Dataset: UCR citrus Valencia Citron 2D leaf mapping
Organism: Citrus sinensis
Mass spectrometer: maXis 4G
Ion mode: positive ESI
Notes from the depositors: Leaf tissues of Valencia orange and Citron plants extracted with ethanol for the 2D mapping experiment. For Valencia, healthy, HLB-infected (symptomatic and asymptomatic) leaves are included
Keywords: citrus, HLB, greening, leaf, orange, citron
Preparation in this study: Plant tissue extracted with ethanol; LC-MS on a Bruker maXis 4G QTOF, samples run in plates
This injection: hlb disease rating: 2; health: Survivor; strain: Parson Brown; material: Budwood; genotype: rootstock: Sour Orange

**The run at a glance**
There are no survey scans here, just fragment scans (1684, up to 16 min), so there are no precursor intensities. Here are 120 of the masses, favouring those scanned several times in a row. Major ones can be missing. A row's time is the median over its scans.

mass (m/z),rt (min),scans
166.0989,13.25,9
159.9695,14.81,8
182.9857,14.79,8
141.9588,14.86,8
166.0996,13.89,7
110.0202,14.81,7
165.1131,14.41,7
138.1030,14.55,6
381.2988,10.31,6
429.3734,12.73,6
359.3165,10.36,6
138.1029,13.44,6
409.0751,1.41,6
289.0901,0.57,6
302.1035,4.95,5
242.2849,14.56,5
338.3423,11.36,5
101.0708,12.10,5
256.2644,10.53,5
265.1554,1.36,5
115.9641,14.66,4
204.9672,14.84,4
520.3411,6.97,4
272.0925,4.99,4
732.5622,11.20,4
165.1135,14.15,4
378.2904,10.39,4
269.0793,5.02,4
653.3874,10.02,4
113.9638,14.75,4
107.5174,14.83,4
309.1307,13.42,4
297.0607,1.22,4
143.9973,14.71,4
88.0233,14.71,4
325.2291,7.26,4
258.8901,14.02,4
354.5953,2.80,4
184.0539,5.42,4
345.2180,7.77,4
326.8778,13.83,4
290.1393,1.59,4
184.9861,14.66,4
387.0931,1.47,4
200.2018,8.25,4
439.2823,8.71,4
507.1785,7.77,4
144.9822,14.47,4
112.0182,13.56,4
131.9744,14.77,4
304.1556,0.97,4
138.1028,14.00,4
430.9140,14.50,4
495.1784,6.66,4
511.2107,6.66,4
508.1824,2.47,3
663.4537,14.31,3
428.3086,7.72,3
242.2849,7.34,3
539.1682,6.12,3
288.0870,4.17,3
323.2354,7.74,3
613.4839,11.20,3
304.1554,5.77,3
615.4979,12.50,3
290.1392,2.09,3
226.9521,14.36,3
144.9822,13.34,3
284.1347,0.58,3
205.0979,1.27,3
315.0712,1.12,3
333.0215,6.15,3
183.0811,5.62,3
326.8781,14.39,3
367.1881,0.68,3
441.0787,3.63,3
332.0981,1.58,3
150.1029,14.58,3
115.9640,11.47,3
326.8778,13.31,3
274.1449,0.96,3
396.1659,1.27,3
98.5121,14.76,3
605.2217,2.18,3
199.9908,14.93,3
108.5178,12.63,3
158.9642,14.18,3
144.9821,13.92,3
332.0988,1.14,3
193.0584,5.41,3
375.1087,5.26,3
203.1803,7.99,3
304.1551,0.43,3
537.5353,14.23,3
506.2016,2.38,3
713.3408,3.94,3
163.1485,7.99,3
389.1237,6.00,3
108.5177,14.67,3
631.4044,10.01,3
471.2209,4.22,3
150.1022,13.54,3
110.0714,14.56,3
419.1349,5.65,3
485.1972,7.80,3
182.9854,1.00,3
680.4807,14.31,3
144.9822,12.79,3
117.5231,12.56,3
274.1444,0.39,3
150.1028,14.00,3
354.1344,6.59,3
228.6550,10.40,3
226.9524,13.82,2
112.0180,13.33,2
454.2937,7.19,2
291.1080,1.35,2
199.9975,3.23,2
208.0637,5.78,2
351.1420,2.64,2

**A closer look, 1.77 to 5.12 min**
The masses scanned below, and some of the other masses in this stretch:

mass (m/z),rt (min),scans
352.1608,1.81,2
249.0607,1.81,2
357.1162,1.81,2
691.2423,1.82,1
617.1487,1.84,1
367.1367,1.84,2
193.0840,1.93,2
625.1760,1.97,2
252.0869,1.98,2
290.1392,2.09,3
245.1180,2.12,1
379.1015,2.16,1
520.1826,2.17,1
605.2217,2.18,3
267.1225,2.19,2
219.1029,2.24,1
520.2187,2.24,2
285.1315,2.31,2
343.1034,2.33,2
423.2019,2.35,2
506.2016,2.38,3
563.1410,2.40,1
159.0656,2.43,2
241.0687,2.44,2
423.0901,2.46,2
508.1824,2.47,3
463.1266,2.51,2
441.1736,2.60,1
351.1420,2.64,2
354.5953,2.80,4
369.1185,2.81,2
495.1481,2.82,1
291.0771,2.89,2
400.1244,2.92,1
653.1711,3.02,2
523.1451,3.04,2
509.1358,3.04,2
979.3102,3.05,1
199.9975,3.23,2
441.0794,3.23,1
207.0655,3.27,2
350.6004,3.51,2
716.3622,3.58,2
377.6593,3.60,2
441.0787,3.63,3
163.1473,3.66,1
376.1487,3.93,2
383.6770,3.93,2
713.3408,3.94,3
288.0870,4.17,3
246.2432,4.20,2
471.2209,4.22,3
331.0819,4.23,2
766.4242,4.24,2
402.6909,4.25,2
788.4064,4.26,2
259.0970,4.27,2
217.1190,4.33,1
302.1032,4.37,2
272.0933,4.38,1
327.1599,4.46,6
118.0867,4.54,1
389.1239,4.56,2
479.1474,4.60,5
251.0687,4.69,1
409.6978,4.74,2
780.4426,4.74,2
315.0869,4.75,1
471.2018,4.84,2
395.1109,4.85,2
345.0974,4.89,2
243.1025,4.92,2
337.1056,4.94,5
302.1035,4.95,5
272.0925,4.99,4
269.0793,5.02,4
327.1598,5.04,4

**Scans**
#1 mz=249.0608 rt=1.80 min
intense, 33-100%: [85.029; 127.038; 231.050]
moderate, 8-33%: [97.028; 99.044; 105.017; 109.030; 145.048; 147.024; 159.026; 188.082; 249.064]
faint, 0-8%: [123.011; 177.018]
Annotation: Ion formula C9H13O8+; adduct and structure open. Possibly formed in the source.
Annotated peaks:
231.050 C9H11O7+ (loss of H2O)
177.018 C9H5O4+
145.048 C6H9O4+
127.038 C6H7O3+
105.017 C3H5O4+
99.044 C5H7O2+
97.028 C5H5O2+
85.029 C4H5O2+

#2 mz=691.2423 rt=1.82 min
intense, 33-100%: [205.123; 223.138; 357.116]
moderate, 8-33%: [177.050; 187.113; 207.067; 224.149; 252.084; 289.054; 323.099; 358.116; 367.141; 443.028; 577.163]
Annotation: C28H44NaO18+; most likely C14H22O9 as [2M+Na]+. No structure assigned. This ion alone may not settle the call.
Annotated peaks:
367.141 C18H23O8+
323.099 C12H19O10+
207.067 C11H11O4+
205.123 C13H17O2+
187.113 C13H15O+

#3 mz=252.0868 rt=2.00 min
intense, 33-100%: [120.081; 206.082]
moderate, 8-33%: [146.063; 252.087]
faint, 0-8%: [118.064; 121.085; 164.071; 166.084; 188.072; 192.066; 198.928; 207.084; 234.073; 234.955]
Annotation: Ion formula C12H14NO5+; adduct and structure open.
Annotated peaks:
252.087 precursor
206.082 C11H12NO3+ (loss of CH2O2)
188.072 C11H10NO2+ (loss of CH2O2 + H2O)
120.081 C8H10N+

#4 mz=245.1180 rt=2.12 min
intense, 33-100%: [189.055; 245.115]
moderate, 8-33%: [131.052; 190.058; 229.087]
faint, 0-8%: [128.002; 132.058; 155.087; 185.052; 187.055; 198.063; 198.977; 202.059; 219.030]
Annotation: C15H17O3+; most likely C15H16O3 as [M+H]+. No structure assigned.
Annotated peaks:
245.115 precursor
229.087 C14H13O3+ (loss of CH4)
189.055 C11H9O3+ (loss of C4H8)
155.087 C12H11+ (loss of C3H6O3)
Structure candidates for C15H16O3 [M+H]+, most likely first:
Osthole, COc1ccc2ccc(=O)oc2c1CC=C(C)C (19%)
7-methoxy-8-pent-2-enylchromen-2-one, CCC=CCc1c(OC)ccc2ccc(=O)oc12 (5%)
something else (76%)

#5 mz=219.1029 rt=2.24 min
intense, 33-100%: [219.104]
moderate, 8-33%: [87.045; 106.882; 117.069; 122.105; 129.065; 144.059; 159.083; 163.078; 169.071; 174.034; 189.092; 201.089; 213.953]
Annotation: Precursor loses CH2O to 189.092, C2H4O2 to 159.083. Fragments with one fitting formula: 87.045 C4H7O2+.

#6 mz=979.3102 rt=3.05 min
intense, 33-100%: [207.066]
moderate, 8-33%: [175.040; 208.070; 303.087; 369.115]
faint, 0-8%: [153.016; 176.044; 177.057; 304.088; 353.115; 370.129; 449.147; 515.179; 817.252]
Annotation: C45H55O24+; most likely C45H54O24 as [M+H]+. No structure assigned.
Annotated peaks:
303.087 C16H15O6+
207.066 C11H11O4+
175.040 C10H7O3+

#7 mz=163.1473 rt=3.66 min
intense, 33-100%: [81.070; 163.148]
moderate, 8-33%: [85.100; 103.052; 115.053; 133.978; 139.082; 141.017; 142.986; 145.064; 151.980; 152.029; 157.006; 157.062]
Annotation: Ion formula probably C12H19+. This spectrum alone may not be enough to confirm it.

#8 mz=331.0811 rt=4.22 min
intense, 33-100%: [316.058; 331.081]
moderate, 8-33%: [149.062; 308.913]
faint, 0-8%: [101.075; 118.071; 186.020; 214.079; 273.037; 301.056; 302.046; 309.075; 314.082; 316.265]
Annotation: Ion formula C17H15O7+; adduct and structure open.
Annotated peaks:
331.081 precursor
273.037 C14H9O6+ (loss of C3H6O)

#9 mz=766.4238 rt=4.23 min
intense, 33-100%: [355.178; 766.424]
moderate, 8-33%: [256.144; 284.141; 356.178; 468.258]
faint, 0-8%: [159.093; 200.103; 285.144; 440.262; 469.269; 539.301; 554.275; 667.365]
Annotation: C38H56N9O8+; most likely C38H55N9O8 as [M+H]+. No structure assigned.
Annotated peaks:
766.424 precursor
256.144 C15H18N3O+
200.103 C8H14N3O3+

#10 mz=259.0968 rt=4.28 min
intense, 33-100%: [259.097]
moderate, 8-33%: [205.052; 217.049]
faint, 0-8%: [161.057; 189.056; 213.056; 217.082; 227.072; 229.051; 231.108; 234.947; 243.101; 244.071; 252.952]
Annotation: C15H15O4+; most likely C15H14O4 as [M+H]+. No structure assigned.
Annotated peaks:
259.097 precursor
229.051 C13H9O4+ (loss of C2H6)
227.072 C14H11O3+ (loss of CH4O)
217.049 C12H9O4+ (loss of C3H6)
189.056 C11H9O3+ (loss of C4H6O)

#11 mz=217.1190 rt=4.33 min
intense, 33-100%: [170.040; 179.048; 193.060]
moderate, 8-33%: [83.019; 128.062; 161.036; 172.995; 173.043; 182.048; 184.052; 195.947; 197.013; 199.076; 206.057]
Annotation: Ion formula C12H18NaO2+; adduct and structure open. This ion alone may not settle the call. Much of the strong signal is not assigned to this ion.

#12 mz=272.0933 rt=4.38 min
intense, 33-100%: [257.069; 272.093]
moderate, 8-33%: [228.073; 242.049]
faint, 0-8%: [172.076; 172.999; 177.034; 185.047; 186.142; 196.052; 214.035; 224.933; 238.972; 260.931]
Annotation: C15H14NO4+; most likely C15H13NO4 as [M+H]+. No structure assigned. A better scan would help confirm this.
Annotated peaks:
272.093 precursor
172.076 C11H10NO+

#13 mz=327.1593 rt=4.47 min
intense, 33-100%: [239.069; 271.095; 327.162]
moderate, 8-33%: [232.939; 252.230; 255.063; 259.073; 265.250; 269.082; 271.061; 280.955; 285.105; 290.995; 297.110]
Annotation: Ion formula C20H23O4+; adduct and structure open.

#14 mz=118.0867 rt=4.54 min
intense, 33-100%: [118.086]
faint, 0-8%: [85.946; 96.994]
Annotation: Ion formula probably C5H12NO2+.

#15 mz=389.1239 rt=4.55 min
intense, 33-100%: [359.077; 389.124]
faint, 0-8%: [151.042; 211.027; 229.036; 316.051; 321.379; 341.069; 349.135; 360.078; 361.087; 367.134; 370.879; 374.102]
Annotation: C20H21O8+; most likely C20H20O8 as [M+H]+. No structure assigned. A better scan would help confirm this.
Annotated peaks:
389.124 precursor
359.077 C18H15O8+ (loss of C2H6)

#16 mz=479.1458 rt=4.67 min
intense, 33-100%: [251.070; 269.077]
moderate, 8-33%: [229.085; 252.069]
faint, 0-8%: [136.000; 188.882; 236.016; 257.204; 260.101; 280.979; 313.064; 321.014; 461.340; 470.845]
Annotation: Ion formula C28H24NaO6+; adduct and structure open. A better scan would help confirm this.
Annotated peaks:
269.077 C14H14NaO4+

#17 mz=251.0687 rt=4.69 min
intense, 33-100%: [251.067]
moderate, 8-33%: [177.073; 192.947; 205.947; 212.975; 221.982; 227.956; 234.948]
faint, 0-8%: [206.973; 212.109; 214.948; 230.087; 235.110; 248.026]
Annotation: Ion formula probably C14H12NaO3+. This ion alone may not settle the call.

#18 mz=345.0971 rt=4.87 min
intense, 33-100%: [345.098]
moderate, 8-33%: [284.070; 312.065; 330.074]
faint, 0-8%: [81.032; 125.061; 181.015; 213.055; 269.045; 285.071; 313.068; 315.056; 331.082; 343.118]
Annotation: C18H17O7+; most likely C18H16O7 as [M+H]+. No structure assigned.
Annotated peaks:
345.098 precursor
331.082 C17H15O7+ (loss of CH2)
313.068 C17H13O6+ (loss of CH4O)
269.045 C15H9O5+ (loss of C3H8O2)
213.055 C13H9O3+
81.032 C5H5O+
Structure candidates for C18H16O7 [M+H]+, most likely first:
Cirsilineol, COc1cc(-c2cc(=O)c3c(O)c(OC)c(OC)cc3o2)ccc1O (50%)
Eupatorin, COc1ccc(-c2cc(=O)c3c(O)c(OC)c(OC)cc3o2)cc1O (31%)
something else (19%)

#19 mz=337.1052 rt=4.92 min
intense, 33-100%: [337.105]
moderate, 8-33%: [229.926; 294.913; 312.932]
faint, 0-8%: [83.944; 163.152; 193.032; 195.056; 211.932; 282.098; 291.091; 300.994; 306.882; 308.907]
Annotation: Ion formula probably C18H18NaO5+. This ion alone may not settle the call.

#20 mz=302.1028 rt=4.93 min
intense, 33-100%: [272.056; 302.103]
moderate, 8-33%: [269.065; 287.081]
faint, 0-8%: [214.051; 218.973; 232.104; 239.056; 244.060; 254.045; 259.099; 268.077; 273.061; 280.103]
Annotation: C16H16NO5+; most likely C16H15NO5 as [M+H]+. No structure assigned. Likely class: Quinolines and derivatives.
Annotated peaks:
302.103 precursor
272.056 C14H10NO5+ (loss of C2H6)
259.099 C15H15O4+ (loss of HNCO)
254.045 C14H8NO4+
244.060 C13H10NO4+ (loss of C3H6O)
214.051 C12H8NO3+ (loss of C4H8O2)
Structure candidates for C16H15NO5 [M+H]+, most likely first:
Citrusinine I, COc1cc(O)c2c(=O)c3cccc(O)c3n(C)c2c1OC (12%)
1,5-dihydroxy-2,3-dimethoxy-10-methyl-9-acridone, COc1cc2c(c(O)c1OC)c(=O)c1cccc(O)c1n2C (10%)
Citpressine I, COc1cc(O)c2c(=O)c3ccc(O)c(OC)c3n(C)c2c1 (6%)
something else (72%)

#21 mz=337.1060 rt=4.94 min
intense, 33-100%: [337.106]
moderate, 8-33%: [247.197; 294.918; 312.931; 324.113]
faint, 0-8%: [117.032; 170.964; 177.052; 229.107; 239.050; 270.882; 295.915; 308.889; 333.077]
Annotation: Ion formula C18H18NaO5+; adduct and structure open. This ion alone may not settle the call.

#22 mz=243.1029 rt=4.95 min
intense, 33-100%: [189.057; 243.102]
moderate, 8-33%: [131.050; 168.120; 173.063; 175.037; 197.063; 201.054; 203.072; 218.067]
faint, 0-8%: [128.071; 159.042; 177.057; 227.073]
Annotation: C15H15O3+; most likely C15H14O3 as [M+H]+. No structure assigned.

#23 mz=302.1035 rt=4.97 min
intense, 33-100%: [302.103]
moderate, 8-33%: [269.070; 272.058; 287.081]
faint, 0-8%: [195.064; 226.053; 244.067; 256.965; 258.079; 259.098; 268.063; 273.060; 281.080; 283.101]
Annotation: C16H16NO5+; most likely C16H15NO5 as [M+H]+. No structure assigned.

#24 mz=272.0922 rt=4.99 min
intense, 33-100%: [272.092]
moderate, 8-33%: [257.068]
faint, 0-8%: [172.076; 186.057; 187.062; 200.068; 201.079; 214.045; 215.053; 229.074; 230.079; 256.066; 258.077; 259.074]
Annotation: C15H14NO4+; most likely C15H13NO4 as [M+H]+. No structure assigned. A better scan would help confirm this.
Annotated peaks:
272.092 precursor
258.077 C14H12NO4+ (loss of CH2)
172.076 C11H10NO+

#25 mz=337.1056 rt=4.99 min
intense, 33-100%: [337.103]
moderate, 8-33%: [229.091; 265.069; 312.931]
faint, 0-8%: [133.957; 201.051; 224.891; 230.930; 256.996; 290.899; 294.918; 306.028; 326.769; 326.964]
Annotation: Ion formula probably C18H18NaO5+. This ion alone may not settle the call.

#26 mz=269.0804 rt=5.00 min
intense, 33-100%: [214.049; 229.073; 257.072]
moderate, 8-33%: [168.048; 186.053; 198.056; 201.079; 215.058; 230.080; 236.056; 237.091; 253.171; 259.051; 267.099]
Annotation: Ion formula probably C16H13O4+. This ion alone may not settle the call. Much of the strong signal is not assigned to this ion.

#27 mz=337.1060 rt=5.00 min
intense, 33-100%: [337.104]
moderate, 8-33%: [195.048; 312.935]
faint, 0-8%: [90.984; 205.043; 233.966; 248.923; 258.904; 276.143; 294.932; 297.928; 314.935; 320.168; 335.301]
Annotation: Ion formula probably C18H18NaO5+. This ion alone may not settle the call.

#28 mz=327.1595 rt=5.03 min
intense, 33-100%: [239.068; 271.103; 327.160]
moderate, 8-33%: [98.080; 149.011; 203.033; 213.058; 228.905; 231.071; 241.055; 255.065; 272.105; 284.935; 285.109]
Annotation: Ion formula C20H23O4+; adduct and structure open. A better scan would help confirm this. Much of the strong signal is not assigned to this ion.

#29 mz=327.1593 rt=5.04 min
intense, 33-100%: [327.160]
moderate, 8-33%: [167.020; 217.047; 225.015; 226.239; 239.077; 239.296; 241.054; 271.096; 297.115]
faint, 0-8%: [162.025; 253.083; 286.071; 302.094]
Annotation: Ion formula probably C20H23O4+.

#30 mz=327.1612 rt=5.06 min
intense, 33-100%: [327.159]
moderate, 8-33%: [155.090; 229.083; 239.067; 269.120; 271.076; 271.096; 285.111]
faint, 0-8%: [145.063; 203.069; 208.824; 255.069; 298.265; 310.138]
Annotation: Ion formula probably C20H23O4+. A better scan would help confirm this.

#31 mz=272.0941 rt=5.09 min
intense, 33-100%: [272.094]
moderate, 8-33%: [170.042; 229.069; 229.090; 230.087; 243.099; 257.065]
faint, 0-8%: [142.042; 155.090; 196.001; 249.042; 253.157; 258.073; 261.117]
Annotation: Ion formula C15H14NO4+; adduct and structure open. A better scan would help confirm this.

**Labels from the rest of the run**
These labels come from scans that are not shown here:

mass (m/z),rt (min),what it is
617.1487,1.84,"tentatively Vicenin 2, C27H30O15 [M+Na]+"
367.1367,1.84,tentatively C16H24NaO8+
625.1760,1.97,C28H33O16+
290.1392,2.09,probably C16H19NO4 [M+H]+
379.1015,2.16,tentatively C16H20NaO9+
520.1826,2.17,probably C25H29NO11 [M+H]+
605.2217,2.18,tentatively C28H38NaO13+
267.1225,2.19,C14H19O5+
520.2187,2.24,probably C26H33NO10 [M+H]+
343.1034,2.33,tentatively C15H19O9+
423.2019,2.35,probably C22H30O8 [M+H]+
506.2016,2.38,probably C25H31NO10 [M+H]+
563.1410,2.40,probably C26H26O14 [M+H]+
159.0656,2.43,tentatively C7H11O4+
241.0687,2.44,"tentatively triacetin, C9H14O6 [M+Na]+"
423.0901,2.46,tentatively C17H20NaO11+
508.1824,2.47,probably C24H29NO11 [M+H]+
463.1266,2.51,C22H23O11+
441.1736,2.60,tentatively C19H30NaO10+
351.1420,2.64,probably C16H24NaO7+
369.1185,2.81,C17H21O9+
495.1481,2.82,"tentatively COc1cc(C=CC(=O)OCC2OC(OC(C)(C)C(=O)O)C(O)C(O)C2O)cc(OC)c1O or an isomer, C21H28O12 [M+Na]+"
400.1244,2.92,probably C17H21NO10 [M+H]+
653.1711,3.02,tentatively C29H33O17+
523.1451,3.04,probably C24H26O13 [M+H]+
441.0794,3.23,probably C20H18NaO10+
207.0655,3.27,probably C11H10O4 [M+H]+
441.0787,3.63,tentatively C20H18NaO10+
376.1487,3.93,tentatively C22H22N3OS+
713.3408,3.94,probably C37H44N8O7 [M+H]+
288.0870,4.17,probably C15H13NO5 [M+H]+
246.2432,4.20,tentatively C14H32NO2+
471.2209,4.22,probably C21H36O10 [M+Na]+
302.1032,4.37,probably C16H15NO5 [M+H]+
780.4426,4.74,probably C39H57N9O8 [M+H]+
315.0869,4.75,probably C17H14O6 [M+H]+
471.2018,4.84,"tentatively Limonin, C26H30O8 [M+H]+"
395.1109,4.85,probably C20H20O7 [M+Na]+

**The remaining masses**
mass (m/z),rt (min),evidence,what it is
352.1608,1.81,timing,probably [M+NH4]+ of the molecule that gives 691.2423 (C14H22O9)
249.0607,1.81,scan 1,C9H13O8+
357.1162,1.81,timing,probably [M+Na]+ of the molecule that gives 691.2423 (C14H22O9)
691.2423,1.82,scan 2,probably C14H22O9 [2M+Na]+
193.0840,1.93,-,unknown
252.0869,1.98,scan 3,C12H14NO5+
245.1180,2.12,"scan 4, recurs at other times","probably C15H16O3 [M+H]+ (perhaps background, or a peak's tail)"
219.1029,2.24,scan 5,unknown
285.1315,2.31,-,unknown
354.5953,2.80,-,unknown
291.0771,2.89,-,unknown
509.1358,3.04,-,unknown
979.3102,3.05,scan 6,probably C45H54O24 [M+H]+
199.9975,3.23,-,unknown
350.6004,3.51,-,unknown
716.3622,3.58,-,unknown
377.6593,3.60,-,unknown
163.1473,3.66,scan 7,tentatively C12H19+
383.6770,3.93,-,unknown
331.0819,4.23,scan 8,C17H15O7+
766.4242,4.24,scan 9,probably C38H55N9O8 [M+H]+
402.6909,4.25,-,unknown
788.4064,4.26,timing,probably [M+Na]+ of the molecule that gives 766.4242 (C38H55N9O8)
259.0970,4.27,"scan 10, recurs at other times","probably C15H14O4 [M+H]+ (perhaps background, or a peak's tail)"
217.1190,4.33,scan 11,probably C12H18NaO2+ (the spectrum may be mixed)
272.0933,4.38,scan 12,probably C15H13NO4 [M+H]+
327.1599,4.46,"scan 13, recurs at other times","probably C20H23O4+ (perhaps background, or a peak's tail)"
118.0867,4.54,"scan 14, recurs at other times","tentatively C5H12NO2+ (perhaps background, or a peak's tail)"
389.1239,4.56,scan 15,probably C20H20O8 [M+H]+
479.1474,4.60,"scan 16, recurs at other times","probably C28H24NaO6+ (perhaps background, or a peak's tail)"
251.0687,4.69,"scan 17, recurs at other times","tentatively C14H12NaO3+ (perhaps background, or a peak's tail)"
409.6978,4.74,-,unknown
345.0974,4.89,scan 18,probably C18H16O7 [M+H]+
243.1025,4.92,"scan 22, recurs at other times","probably C15H14O3 [M+H]+ (perhaps background, or a peak's tail)"
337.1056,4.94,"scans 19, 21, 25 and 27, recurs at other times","tentatively C18H18NaO5+ (perhaps background, or a peak's tail)"
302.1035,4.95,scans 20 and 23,probably C16H15NO5 [M+H]+
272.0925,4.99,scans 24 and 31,probably C15H13NO4 [M+H]+
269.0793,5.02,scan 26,tentatively C16H13O4+ (the spectrum may be mixed)
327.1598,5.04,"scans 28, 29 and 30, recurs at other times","probably C20H23O4+ (the spectrum may be mixed) (perhaps background, or a peak's tail)"

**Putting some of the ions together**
- At 1.82 min, 3 masses probably come from one molecule, C14H22O9: 691.2423 [2M+Na]+, 357.1162 [M+Na]+ and 352.1608 [M+NH4]+.
- At 4.24 min, 2 masses probably come from one molecule, C38H55N9O8: 766.4242 [M+H]+ and 788.4064 [M+Na]+.